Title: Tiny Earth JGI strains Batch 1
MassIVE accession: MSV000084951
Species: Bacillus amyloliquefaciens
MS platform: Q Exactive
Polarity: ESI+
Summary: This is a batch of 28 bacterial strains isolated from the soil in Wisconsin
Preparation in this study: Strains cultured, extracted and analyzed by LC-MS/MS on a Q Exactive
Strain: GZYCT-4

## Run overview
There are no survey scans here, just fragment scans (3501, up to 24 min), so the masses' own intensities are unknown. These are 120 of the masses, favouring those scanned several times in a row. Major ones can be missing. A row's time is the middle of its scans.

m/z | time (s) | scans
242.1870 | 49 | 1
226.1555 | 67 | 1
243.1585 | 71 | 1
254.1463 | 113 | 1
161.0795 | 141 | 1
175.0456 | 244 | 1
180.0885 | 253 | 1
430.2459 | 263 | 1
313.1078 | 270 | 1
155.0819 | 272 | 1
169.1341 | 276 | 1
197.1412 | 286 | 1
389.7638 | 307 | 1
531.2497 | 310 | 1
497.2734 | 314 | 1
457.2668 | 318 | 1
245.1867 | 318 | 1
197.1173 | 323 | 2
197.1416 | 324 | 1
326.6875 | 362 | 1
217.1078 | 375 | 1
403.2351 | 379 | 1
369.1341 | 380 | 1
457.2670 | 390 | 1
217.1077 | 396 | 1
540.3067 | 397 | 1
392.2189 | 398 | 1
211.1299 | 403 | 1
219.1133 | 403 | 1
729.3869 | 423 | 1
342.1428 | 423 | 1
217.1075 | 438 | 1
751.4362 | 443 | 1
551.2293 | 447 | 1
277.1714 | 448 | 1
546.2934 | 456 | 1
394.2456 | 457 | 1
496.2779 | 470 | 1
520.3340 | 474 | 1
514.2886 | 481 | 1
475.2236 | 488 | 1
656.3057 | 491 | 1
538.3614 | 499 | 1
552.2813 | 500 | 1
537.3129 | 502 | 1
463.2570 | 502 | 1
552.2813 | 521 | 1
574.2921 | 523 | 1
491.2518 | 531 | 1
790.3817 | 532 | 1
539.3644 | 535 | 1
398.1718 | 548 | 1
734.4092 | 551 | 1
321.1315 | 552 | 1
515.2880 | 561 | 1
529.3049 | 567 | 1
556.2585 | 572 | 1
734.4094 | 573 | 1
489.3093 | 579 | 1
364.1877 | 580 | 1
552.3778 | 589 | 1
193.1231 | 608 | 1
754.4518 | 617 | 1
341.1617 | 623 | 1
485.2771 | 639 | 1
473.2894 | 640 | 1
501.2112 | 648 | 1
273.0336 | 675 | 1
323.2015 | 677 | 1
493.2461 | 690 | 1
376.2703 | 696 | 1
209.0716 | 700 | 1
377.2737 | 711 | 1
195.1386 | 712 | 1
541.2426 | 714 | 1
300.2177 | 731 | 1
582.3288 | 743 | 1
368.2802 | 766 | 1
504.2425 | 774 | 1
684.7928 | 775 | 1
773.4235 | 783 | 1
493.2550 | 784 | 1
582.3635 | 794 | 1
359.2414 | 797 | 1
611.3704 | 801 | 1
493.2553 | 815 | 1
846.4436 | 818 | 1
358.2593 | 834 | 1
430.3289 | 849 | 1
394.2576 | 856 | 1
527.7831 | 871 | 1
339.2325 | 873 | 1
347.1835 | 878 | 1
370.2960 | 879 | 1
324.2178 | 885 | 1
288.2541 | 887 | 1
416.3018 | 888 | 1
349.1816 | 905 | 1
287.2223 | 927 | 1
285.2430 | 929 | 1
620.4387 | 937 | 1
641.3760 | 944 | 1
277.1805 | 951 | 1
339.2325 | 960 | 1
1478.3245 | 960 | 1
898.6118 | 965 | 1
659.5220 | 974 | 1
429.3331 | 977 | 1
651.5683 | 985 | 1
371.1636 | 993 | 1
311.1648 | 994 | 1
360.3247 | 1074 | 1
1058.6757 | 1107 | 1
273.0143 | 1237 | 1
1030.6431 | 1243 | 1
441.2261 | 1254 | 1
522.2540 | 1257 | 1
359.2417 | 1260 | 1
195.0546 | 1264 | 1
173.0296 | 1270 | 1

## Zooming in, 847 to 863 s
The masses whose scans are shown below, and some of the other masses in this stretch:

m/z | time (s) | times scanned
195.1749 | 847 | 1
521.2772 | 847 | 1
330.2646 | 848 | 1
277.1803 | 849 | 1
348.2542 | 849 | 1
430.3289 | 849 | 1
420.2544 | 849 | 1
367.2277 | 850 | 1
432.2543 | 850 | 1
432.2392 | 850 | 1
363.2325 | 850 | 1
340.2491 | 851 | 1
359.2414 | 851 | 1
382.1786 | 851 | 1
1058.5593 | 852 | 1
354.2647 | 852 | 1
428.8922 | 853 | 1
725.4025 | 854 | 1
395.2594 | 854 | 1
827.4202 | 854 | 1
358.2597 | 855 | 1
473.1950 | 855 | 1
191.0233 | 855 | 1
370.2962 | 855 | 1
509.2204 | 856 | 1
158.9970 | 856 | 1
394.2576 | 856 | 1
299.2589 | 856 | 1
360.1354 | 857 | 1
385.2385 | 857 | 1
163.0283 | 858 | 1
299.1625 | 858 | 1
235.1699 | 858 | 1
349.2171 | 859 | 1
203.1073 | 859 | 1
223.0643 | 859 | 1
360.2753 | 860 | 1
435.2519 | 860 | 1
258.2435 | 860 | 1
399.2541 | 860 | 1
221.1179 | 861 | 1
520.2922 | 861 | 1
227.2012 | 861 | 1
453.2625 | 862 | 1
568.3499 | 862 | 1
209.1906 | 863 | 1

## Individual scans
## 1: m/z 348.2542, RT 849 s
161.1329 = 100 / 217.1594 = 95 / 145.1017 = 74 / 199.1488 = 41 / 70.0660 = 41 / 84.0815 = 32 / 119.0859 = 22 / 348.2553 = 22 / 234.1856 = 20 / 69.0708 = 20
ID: Ion formula C21H34NO3+; adduct and structure open. Confidence 0.99.
Peaks: 69.0708 C5H9+ | 70.0660 C4H8N+ | 84.0815 C5H10N+ | 119.0859 C9H11+ | 145.1017 C11H13+ | 161.1329 C12H17+ | 199.1488 C15H19+ | 217.1594 C15H21O+ | 234.1856 C15H24NO+ | 348.2553 C21H34NO3+ (precursor)

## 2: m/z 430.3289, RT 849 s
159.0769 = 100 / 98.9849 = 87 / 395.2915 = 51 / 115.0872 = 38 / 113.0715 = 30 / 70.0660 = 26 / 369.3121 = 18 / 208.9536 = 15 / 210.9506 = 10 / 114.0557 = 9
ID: Ion formula probably C22H44N3O5+. Confidence 0.89.
Peaks: 70.0660 C4H8N+ | 113.0715 C5H9N2O+ | 114.0557 C5H8NO2+ | 115.0872 C5H11N2O+ | 159.0769 C6H11N2O3+ | 369.3121 C21H41N2O3+ (loss of CH3NO2) | 395.2915 C22H39N2O4+ (loss of H2O + NH3)

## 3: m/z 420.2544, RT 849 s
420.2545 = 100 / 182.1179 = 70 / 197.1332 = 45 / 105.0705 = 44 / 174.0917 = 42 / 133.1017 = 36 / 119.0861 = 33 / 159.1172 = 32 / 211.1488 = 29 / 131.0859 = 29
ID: Ion formula C27H34NO3+; adduct and structure open. Confidence 0.95.
Peaks: 105.0705 C8H9+ | 119.0861 C9H11+ | 131.0859 C10H11+ | 133.1017 C10H13+ | 159.1172 C12H15+ | 174.0917 C11H12NO+ | 182.1179 C10H16NO2+ | 197.1332 C15H17+ | 211.1488 C16H19+ | 420.2545 C27H34NO3+ (precursor)

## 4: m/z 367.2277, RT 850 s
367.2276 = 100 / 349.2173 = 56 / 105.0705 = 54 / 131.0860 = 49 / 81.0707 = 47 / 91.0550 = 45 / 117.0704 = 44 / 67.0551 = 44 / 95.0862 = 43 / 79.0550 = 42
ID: Ion formula C24H31O3+; adduct and structure open. Confidence 1.00.
Peaks: 67.0551 C5H7+ | 79.0550 C6H7+ | 81.0707 C6H9+ | 91.0550 C7H7+ | 95.0862 C7H11+ | 105.0705 C8H9+ | 117.0704 C9H9+ | 131.0860 C10H11+ | 349.2173 C24H29O2+ (loss of H2O) | 367.2276 C24H31O3+ (precursor)

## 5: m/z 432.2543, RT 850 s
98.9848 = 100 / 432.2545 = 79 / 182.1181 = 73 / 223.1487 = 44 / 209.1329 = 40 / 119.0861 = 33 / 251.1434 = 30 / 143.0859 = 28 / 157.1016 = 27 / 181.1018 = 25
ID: Low-mass fragments fit 157.1016 C12H13+, 143.0859 C11H11+, 119.0861 C9H11+.

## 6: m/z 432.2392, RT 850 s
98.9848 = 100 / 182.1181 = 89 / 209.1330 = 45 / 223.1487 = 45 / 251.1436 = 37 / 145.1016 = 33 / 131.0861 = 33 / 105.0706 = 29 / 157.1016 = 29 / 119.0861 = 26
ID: Ion formula probably C24H34NO6+. A better scan would help confirm this. Confidence 0.78.
Peaks: 105.0706 C8H9+ | 119.0861 C9H11+ | 131.0861 C10H11+ | 145.1016 C11H13+ | 157.1016 C12H13+ | 182.1181 C10H16NO2+ | 209.1330 C16H17+ | 223.1487 C17H19+ | 251.1436 C18H19O+

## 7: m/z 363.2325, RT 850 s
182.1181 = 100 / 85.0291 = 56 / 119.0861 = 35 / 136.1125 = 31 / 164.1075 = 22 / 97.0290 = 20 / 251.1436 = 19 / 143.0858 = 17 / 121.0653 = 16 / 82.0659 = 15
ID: Ion formula probably C25H31O2+. Another ion of the same compound would help confirm this. Confidence 0.88.
Peaks: 85.0291 C4H5O2+ | 97.0290 C5H5O2+ | 119.0861 C9H11+ | 121.0653 C8H9O+ | 143.0858 C11H11+ | 251.1436 C18H19O+

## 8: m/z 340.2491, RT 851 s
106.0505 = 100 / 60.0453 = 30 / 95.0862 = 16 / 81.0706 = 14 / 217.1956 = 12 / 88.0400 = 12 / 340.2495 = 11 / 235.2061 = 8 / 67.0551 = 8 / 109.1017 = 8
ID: Level 3: related to FA 16:2 amide of alanine, with +O (+15.9949 Da). 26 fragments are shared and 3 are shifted. Ion C19H34NO4+, neutral C19H33NO4. Most simply an extra oxygen (hydroxylated or oxidized form), position undetermined. The formula is firmer than the structure.
Peaks: 67.0551 C5H7+ | 81.0706 C6H9+ | 95.0862 C7H11+ | 106.0505 C3H8NO3+ | 109.1017 C8H13+ | 217.1956 C16H25+ | 235.2061 C16H27O+ | 340.2495 C19H34NO4+ (precursor)

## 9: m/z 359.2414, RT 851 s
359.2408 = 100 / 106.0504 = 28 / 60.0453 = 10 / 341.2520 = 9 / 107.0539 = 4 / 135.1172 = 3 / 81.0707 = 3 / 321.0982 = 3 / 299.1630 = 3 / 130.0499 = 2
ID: Ion formula C17H36NaO6+; adduct and structure open. Another ion of the same compound would help confirm this.

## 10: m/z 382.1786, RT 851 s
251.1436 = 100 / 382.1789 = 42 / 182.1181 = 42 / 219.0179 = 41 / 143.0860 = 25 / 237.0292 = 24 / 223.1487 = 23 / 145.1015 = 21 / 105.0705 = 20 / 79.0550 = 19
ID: Low-mass fragments fit 145.1015 C11H13+, 143.0860 C11H11+, 105.0705 C8H9+, 79.0550 C6H7+.

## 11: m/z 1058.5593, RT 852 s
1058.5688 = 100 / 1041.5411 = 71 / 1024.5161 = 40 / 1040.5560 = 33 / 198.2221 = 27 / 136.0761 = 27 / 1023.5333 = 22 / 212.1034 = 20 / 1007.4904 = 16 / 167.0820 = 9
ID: Low-mass fragments fit 167.0820 C8H11N2O2+, 136.0761 C8H10NO+. Often a marker: 136.0761 (tyrosine immonium); isomers are possible.

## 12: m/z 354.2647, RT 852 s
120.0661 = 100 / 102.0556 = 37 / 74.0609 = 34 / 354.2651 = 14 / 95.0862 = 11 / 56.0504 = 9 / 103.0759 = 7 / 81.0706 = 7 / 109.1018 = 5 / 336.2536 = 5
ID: Ion formula C20H36NO4+; adduct and structure open. Confidence 1.00.
Peaks: 56.0504 C3H6N+ | 74.0609 C3H8NO+ | 81.0706 C6H9+ | 95.0862 C7H11+ | 102.0556 C4H8NO2+ | 103.0759 C5H11O2+ | 109.1018 C8H13+ | 120.0661 C4H10NO3+ | 354.2651 C20H36NO4+ (precursor)

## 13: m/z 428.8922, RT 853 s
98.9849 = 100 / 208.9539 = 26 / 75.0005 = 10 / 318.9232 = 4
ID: [M+H]+ of C9H15Cl6O4P, probably Tris(1,3-dichloro-2-propyl) phosphate, O=P(OC(CCl)CCl)(OC(CCl)CCl)OC(CCl)CCl.

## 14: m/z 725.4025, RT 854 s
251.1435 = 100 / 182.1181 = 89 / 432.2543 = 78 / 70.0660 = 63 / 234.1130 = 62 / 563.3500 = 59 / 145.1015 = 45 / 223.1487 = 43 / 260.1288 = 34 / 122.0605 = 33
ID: Ion formula probably C40H57N2O10+. Confidence 0.59.
Peaks: 70.0660 C4H8N+ | 122.0605 C7H8NO+ | 145.1015 C11H13+ | 182.1181 C10H16NO2+ | 223.1487 C17H19+ | 234.1130 C13H16NO3+ | 251.1435 C18H19O+ | 260.1288 C15H18NO3+ | 432.2543 C28H34NO3+ | 563.3500 C34H47N2O5+

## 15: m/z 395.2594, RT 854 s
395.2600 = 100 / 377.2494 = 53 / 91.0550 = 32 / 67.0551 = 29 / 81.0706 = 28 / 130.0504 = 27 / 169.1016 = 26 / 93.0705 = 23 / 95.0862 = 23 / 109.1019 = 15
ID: Ion formula probably C26H35O3+. Confidence 0.70.
Peaks: 67.0551 C5H7+ | 81.0706 C6H9+ | 91.0550 C7H7+ | 93.0705 C7H9+ | 95.0862 C7H11+ | 109.1019 C8H13+ | 169.1016 C13H13+ | 377.2494 C26H33O2+ (loss of H2O) | 395.2600 C26H35O3+ (precursor)

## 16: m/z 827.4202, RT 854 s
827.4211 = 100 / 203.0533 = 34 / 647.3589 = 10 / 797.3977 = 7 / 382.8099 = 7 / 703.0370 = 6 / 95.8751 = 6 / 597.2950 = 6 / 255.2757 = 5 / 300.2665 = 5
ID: Ion formula probably C43H64NaO14+.

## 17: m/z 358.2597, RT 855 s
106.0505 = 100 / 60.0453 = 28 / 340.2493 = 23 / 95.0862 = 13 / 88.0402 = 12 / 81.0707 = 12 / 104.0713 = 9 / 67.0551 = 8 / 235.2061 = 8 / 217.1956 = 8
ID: Level 3: related to the [M+H]+ ion of 3-hydroxylauroyl serine, CCCCCCCCCC(O)CC(=O)NC(CO)C(=O)O, with +C4H6 (+54.0470 Da). 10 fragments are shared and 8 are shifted. Formula C19H35NO5, [M+H]+. The formula is firmer than the structure.
Peaks: 60.0453 C2H6NO+ | 67.0551 C5H7+ | 81.0707 C6H9+ | 88.0402 C3H6NO2+ | 95.0862 C7H11+ | 106.0505 C3H8NO3+ | 217.1956 C16H25+ | 235.2061 C16H27O+ | 340.2493 C19H34NO4+ (loss of H2O)

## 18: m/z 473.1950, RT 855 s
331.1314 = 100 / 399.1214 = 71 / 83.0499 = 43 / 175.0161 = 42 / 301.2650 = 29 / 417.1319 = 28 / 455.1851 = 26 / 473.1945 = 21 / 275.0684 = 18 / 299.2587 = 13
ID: Ion formula probably C27H30NaO6+. Confidence 0.73.
Peaks: 83.0499 C5H7O+ | 275.0684 C16H12NaO3+ | 331.1314 C20H20NaO3+ | 399.1214 C23H20NaO5+ (loss of C4H10O) | 417.1319 C23H22NaO6+ (loss of C4H8) | 455.1851 C27H28NaO5+ (loss of H2O) | 473.1945 C27H30NaO6+ (precursor)

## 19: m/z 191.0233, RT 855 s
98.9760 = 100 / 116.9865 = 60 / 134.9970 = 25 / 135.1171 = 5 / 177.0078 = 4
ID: Reads as calcium adduct ion (CaC5H11O5+). Confidence 0.88.

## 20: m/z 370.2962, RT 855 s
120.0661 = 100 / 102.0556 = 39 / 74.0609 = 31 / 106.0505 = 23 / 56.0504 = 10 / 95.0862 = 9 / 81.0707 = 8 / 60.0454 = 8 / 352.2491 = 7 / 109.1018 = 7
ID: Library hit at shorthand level: FA 17:1 amide of threonine | C21H39NO4 | [M+H]+.
Peaks: 56.0504 C3H6N+ | 74.0609 C3H8NO+ | 81.0707 C6H9+ | 95.0862 C7H11+ | 102.0556 C4H8NO2+ | 109.1018 C8H13+ | 120.0661 C4H10NO3+

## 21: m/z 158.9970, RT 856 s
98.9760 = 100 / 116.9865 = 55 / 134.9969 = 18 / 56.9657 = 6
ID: Likely inorganic or metal-containing ion. Confidence 0.80.

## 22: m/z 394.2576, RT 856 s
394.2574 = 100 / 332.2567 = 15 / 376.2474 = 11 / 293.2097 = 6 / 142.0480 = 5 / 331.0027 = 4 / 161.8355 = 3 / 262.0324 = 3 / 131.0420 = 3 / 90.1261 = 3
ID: Ion formula C20H37NNaO5+; adduct and structure open. Confidence 0.91.
Peaks: 142.0480 C4H9NNaO3+ | 293.2097 C16H30NaO3+ | 332.2567 C19H35NNaO2+ (loss of CH2O3) | 376.2474 C20H35NNaO4+ (loss of H2O) | 394.2574 C20H37NNaO5+ (precursor)

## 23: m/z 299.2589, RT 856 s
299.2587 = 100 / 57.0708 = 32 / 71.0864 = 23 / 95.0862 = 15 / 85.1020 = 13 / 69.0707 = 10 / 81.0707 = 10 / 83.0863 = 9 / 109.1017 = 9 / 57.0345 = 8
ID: Probably MG 15:0, C18H36O4, as [M+H-H2O]+. Confidence 0.81.
Peaks: 57.0345 C3H5O+ | 57.0708 C4H9+ | 69.0707 C5H9+ | 71.0864 C5H11+ | 81.0707 C6H9+ | 83.0863 C6H11+ | 85.1020 C6H13+ | 95.0862 C7H11+ | 109.1017 C8H13+ | 299.2587 C18H35O3+ (precursor)

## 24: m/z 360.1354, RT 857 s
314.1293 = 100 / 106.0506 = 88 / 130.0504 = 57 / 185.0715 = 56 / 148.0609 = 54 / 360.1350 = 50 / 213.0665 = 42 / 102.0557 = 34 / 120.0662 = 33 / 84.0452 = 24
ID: Ion formula C21H18N3O3+; adduct and structure open. Confidence 0.97. Likely class: Carboxylic acids and derivatives. A better scan would help confirm this.
Peaks: 84.0452 C4H6NO+ | 102.0557 C4H8NO2+ | 106.0506 C3H8NO3+ | 130.0504 C5H8NO3+ | 185.0715 C11H9N2O+ | 213.0665 C12H9N2O2+ | 314.1293 C20H16N3O+ (loss of CH2O2) | 360.1350 C21H18N3O3+ (precursor)

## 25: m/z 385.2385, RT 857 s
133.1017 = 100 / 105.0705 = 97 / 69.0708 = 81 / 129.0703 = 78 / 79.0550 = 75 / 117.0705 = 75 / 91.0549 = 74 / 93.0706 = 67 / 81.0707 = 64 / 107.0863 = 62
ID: Ion formula C24H33O4+; adduct and structure open. Confidence 1.00.
Peaks: 69.0708 C5H9+ | 79.0550 C6H7+ | 81.0707 C6H9+ | 91.0549 C7H7+ | 93.0706 C7H9+ | 105.0705 C8H9+ | 107.0863 C8H11+ | 117.0705 C9H9+ | 129.0703 C10H9+ | 133.1017 C10H13+
Chance of each structure for C24H34O5 [M+H-H2O]+: macrolactin F, CC1CCCC=CCCC(=O)CC(O)CC=CC=CC(O)CC=CC=CC(=O)O1: 0.11 | CCC1CCCC(O)C(C)C(=O)C=CC=CCC(O)CC=CC=CC=CC(=O)O1: 0.05 | not listed: 0.84

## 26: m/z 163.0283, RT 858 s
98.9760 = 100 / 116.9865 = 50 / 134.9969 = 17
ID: Likely inorganic or metal-containing ion. Confidence 0.80.

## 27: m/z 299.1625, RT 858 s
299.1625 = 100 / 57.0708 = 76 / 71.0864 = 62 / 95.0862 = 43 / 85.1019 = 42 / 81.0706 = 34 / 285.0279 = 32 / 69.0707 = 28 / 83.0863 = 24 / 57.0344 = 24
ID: Likely formula C17H24O3 ([M+Na]+, ion C17H24NaO3+). Another ion of the same compound would help confirm this. Confidence 0.76.
Peaks: 57.0344 C3H5O+ | 57.0708 C4H9+ | 69.0707 C5H9+ | 71.0864 C5H11+ | 81.0706 C6H9+ | 83.0863 C6H11+ | 85.1019 C6H13+ | 95.0862 C7H11+ | 299.1625 C17H24NaO3+ (precursor)

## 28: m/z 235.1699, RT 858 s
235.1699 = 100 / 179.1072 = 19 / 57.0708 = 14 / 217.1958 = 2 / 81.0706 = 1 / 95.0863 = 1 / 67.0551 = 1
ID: [M+H]+ of C15H22O2, probably 3,5-Ditert-butyl-4-hydroxybenzaldehyde, CC(C)(C)c1cc(C=O)cc(C(C)(C)C)c1O. Confidence 0.87.
Peaks: 57.0708 C4H9+ (piece *C(C)(C)C) | 67.0551 C5H7+ | 81.0706 C6H9+ | 95.0863 C7H11+ | 179.1072 C11H15O2+ (piece *c1cc(C=O)cc(C(C)(C)C)c1O) | 235.1699 C15H23O2+ (precursor)
Chance of each structure for C15H22O2 [M+H]+: 3,5-Ditert-butyl-4-hydroxybenzaldehyde, CC(C)(C)c1cc(C=O)cc(C(C)(C)C)c1O: 0.87 | 3,5-Di-tert-butylsalicylaldehyde, CC(C)(C)c1cc(C=O)c(O)c(C(C)(C)C)c1: 0.06 | not listed: 0.07

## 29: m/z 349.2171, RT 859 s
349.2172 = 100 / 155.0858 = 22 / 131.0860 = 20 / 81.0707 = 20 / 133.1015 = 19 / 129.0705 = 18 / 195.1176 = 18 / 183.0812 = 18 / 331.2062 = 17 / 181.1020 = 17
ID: Ion formula C24H29O2+; adduct and structure open. Confidence 0.99.
Peaks: 81.0707 C6H9+ | 129.0705 C10H9+ | 131.0860 C10H11+ | 133.1015 C10H13+ | 155.0858 C12H11+ | 181.1020 C14H13+ | 183.0812 C13H11O+ | 195.1176 C15H15+ | 331.2062 C24H27O+ (loss of H2O) | 349.2172 C24H29O2+ (precursor)

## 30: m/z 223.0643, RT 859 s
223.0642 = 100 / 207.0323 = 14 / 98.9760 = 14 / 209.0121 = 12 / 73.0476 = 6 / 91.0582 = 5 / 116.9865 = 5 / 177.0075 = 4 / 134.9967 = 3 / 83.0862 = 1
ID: Low-mass fragments fit 83.0862 C6H11+.

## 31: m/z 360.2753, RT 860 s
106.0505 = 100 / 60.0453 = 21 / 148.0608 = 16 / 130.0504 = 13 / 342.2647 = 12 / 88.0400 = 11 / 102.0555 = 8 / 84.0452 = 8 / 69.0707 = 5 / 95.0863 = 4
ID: Likely formula C19H37NO5 ([M+H]+, ion C19H38NO5+). Confidence 0.94.
Peaks: 60.0453 C2H6NO+ | 69.0707 C5H9+ | 84.0452 C4H6NO+ | 88.0400 C3H6NO2+ | 95.0863 C7H11+ | 102.0555 C4H8NO2+ | 106.0505 C3H8NO3+ | 130.0504 C5H8NO3+ | 148.0608 C5H10NO4+ | 342.2647 C19H36NO4+ (loss of H2O)

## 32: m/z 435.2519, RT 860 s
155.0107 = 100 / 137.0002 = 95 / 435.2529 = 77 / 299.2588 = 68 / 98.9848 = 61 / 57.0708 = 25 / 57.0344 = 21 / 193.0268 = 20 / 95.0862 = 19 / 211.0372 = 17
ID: A weak lead: LPG 15:0, C21H43O9P, [M+H-2H2O]+. Confidence 0.63.
Peaks: 57.0344 C3H5O+ | 57.0708 C4H9+ | 95.0862 C7H11+ | 98.9848 H4O4P+ | 137.0002 C3H6O4P+ | 155.0107 C3H8O5P+ | 193.0268 C6H10O5P+ | 211.0372 C6H12O6P+ | 299.2588 C18H35O3+ | 435.2529 C21H40O7P+ (precursor)

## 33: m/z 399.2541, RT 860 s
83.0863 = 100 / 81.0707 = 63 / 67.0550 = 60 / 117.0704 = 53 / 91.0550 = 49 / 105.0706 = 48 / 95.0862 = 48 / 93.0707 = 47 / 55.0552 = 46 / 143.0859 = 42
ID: Ion formula C25H35O4+; adduct and structure open. Confidence 0.99.
Peaks: 55.0552 C4H7+ | 67.0550 C5H7+ | 81.0707 C6H9+ | 83.0863 C6H11+ | 91.0550 C7H7+ | 93.0707 C7H9+ | 95.0862 C7H11+ | 105.0706 C8H9+ | 117.0704 C9H9+ | 143.0859 C11H11+

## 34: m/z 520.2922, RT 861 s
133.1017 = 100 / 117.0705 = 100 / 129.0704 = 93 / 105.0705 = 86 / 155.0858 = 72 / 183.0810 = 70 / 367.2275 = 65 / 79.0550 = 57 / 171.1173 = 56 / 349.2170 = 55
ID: Likely formula C28H38O8 ([M+NH4]+, ion C28H42NO8+). Confidence 0.99.
Peaks: 79.0550 C6H7+ | 105.0705 C8H9+ | 117.0705 C9H9+ | 129.0704 C10H9+ | 133.1017 C10H13+ | 155.0858 C12H11+ | 171.1173 C13H15+ | 183.0810 C13H11O+ | 367.2275 C24H31O3+
Chance of each structure for C28H38O8 [M+NH4]+: 7-O-succinyl macrolactin A, CC1CCCC=CC=CC(O)CC(O)CC=CC=CC(OC(=O)CCC(=O)O)CC=CC=CC(=O)O1: 0.41 | not listed: 0.59

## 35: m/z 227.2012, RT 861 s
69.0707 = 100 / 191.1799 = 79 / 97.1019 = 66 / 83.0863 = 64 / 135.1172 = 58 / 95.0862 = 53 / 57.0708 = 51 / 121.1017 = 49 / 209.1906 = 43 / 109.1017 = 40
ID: Ion formula C14H27O2+; adduct and structure open. Confidence 1.00.
Peaks: 57.0708 C4H9+ | 69.0707 C5H9+ | 83.0863 C6H11+ | 95.0862 C7H11+ | 97.1019 C7H13+ | 109.1017 C8H13+ | 121.1017 C9H13+ | 191.1799 C14H23+ (loss of 2 H2O) | 209.1906 C14H25O+ (loss of H2O)

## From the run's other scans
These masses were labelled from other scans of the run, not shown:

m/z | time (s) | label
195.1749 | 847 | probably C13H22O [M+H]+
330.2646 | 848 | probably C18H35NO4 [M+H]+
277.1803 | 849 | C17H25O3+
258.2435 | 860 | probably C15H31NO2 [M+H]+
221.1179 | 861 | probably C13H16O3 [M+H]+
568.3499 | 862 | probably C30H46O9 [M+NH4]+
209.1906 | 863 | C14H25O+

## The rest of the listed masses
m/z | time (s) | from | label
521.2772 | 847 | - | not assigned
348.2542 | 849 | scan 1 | C21H34NO3+
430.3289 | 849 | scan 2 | tentatively C22H44N3O5+
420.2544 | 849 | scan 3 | C27H34NO3+
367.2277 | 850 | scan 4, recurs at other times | C24H31O3+ (perhaps background, or a peak's tail)
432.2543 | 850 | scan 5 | not assigned
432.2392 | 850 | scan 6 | tentatively C24H34NO6+
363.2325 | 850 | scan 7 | tentatively C25H31O2+
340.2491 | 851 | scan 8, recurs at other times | C19H34NO4+ (perhaps background, or a peak's tail)
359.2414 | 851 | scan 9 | probably C17H36NaO6+
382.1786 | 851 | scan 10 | not assigned
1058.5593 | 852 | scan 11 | not assigned
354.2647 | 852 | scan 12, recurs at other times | C20H36NO4+ (perhaps background, or a peak's tail)
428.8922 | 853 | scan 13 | likely Tris(1,3-dichloro-2-propyl) phosphate, C9H15Cl6O4P [M+H]+, usually a lab contaminant
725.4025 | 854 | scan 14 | tentatively C40H57N2O10+
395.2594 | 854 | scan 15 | tentatively C26H35O3+
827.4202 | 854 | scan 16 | tentatively C43H64NaO14+
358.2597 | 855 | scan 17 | probably C19H35NO5 [M+H]+
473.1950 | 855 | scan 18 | tentatively C27H30NaO6+
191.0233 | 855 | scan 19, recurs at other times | probably a calcium adduct ion (perhaps background, or a peak's tail)
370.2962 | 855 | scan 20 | putatively FA 17:1 amide of threonine, C21H39NO4 [M+H]+
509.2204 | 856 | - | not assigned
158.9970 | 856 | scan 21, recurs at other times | probably an inorganic or metal-containing ion (perhaps background, or a peak's tail)
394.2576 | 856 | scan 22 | C20H37NNaO5+
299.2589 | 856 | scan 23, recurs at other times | likely MG 15:0, C18H36O4 [M+H-H2O]+ (perhaps background, or a peak's tail)
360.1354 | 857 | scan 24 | probably C21H18N3O3+
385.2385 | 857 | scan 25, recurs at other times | C24H33O4+ (perhaps background, or a peak's tail)
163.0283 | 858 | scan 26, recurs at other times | probably an inorganic or metal-containing ion (perhaps background, or a peak's tail)
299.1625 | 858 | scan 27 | probably C17H24O3 [M+Na]+
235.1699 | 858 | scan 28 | likely 3,5-Ditert-butyl-4-hydroxybenzaldehyde, C15H22O2 [M+H]+, usually a lab contaminant
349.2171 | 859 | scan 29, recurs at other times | C24H29O2+ (perhaps background, or a peak's tail)
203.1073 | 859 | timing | probably [M+H-H2O]+ of the molecule that gives 221.1179 (C13H16O3)
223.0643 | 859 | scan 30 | not assigned
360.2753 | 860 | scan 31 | probably C19H37NO5 [M+H]+
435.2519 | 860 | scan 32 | tentatively LPG 15:0, C21H43O9P [M+H-2H2O]+
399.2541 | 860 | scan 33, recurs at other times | C25H35O4+ (perhaps background, or a peak's tail)
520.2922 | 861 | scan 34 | probably C28H38O8 [M+NH4]+
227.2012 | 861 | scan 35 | C14H27O2+
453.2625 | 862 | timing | probably [M+H-H2O]+ of the molecule that gives 435.2519 (tentatively LPG 15:0)

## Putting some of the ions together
- At 860 s, 2 masses probably come from one molecule, tentatively LPG 15:0 (C21H43O9P): 435.2519 [M+H-2H2O]+ and 453.2625 [M+H-H2O]+.
- At 861 s, 2 masses probably come from one molecule, C13H16O3: 221.1179 [M+H]+ and 203.1073 [M+H-H2O]+.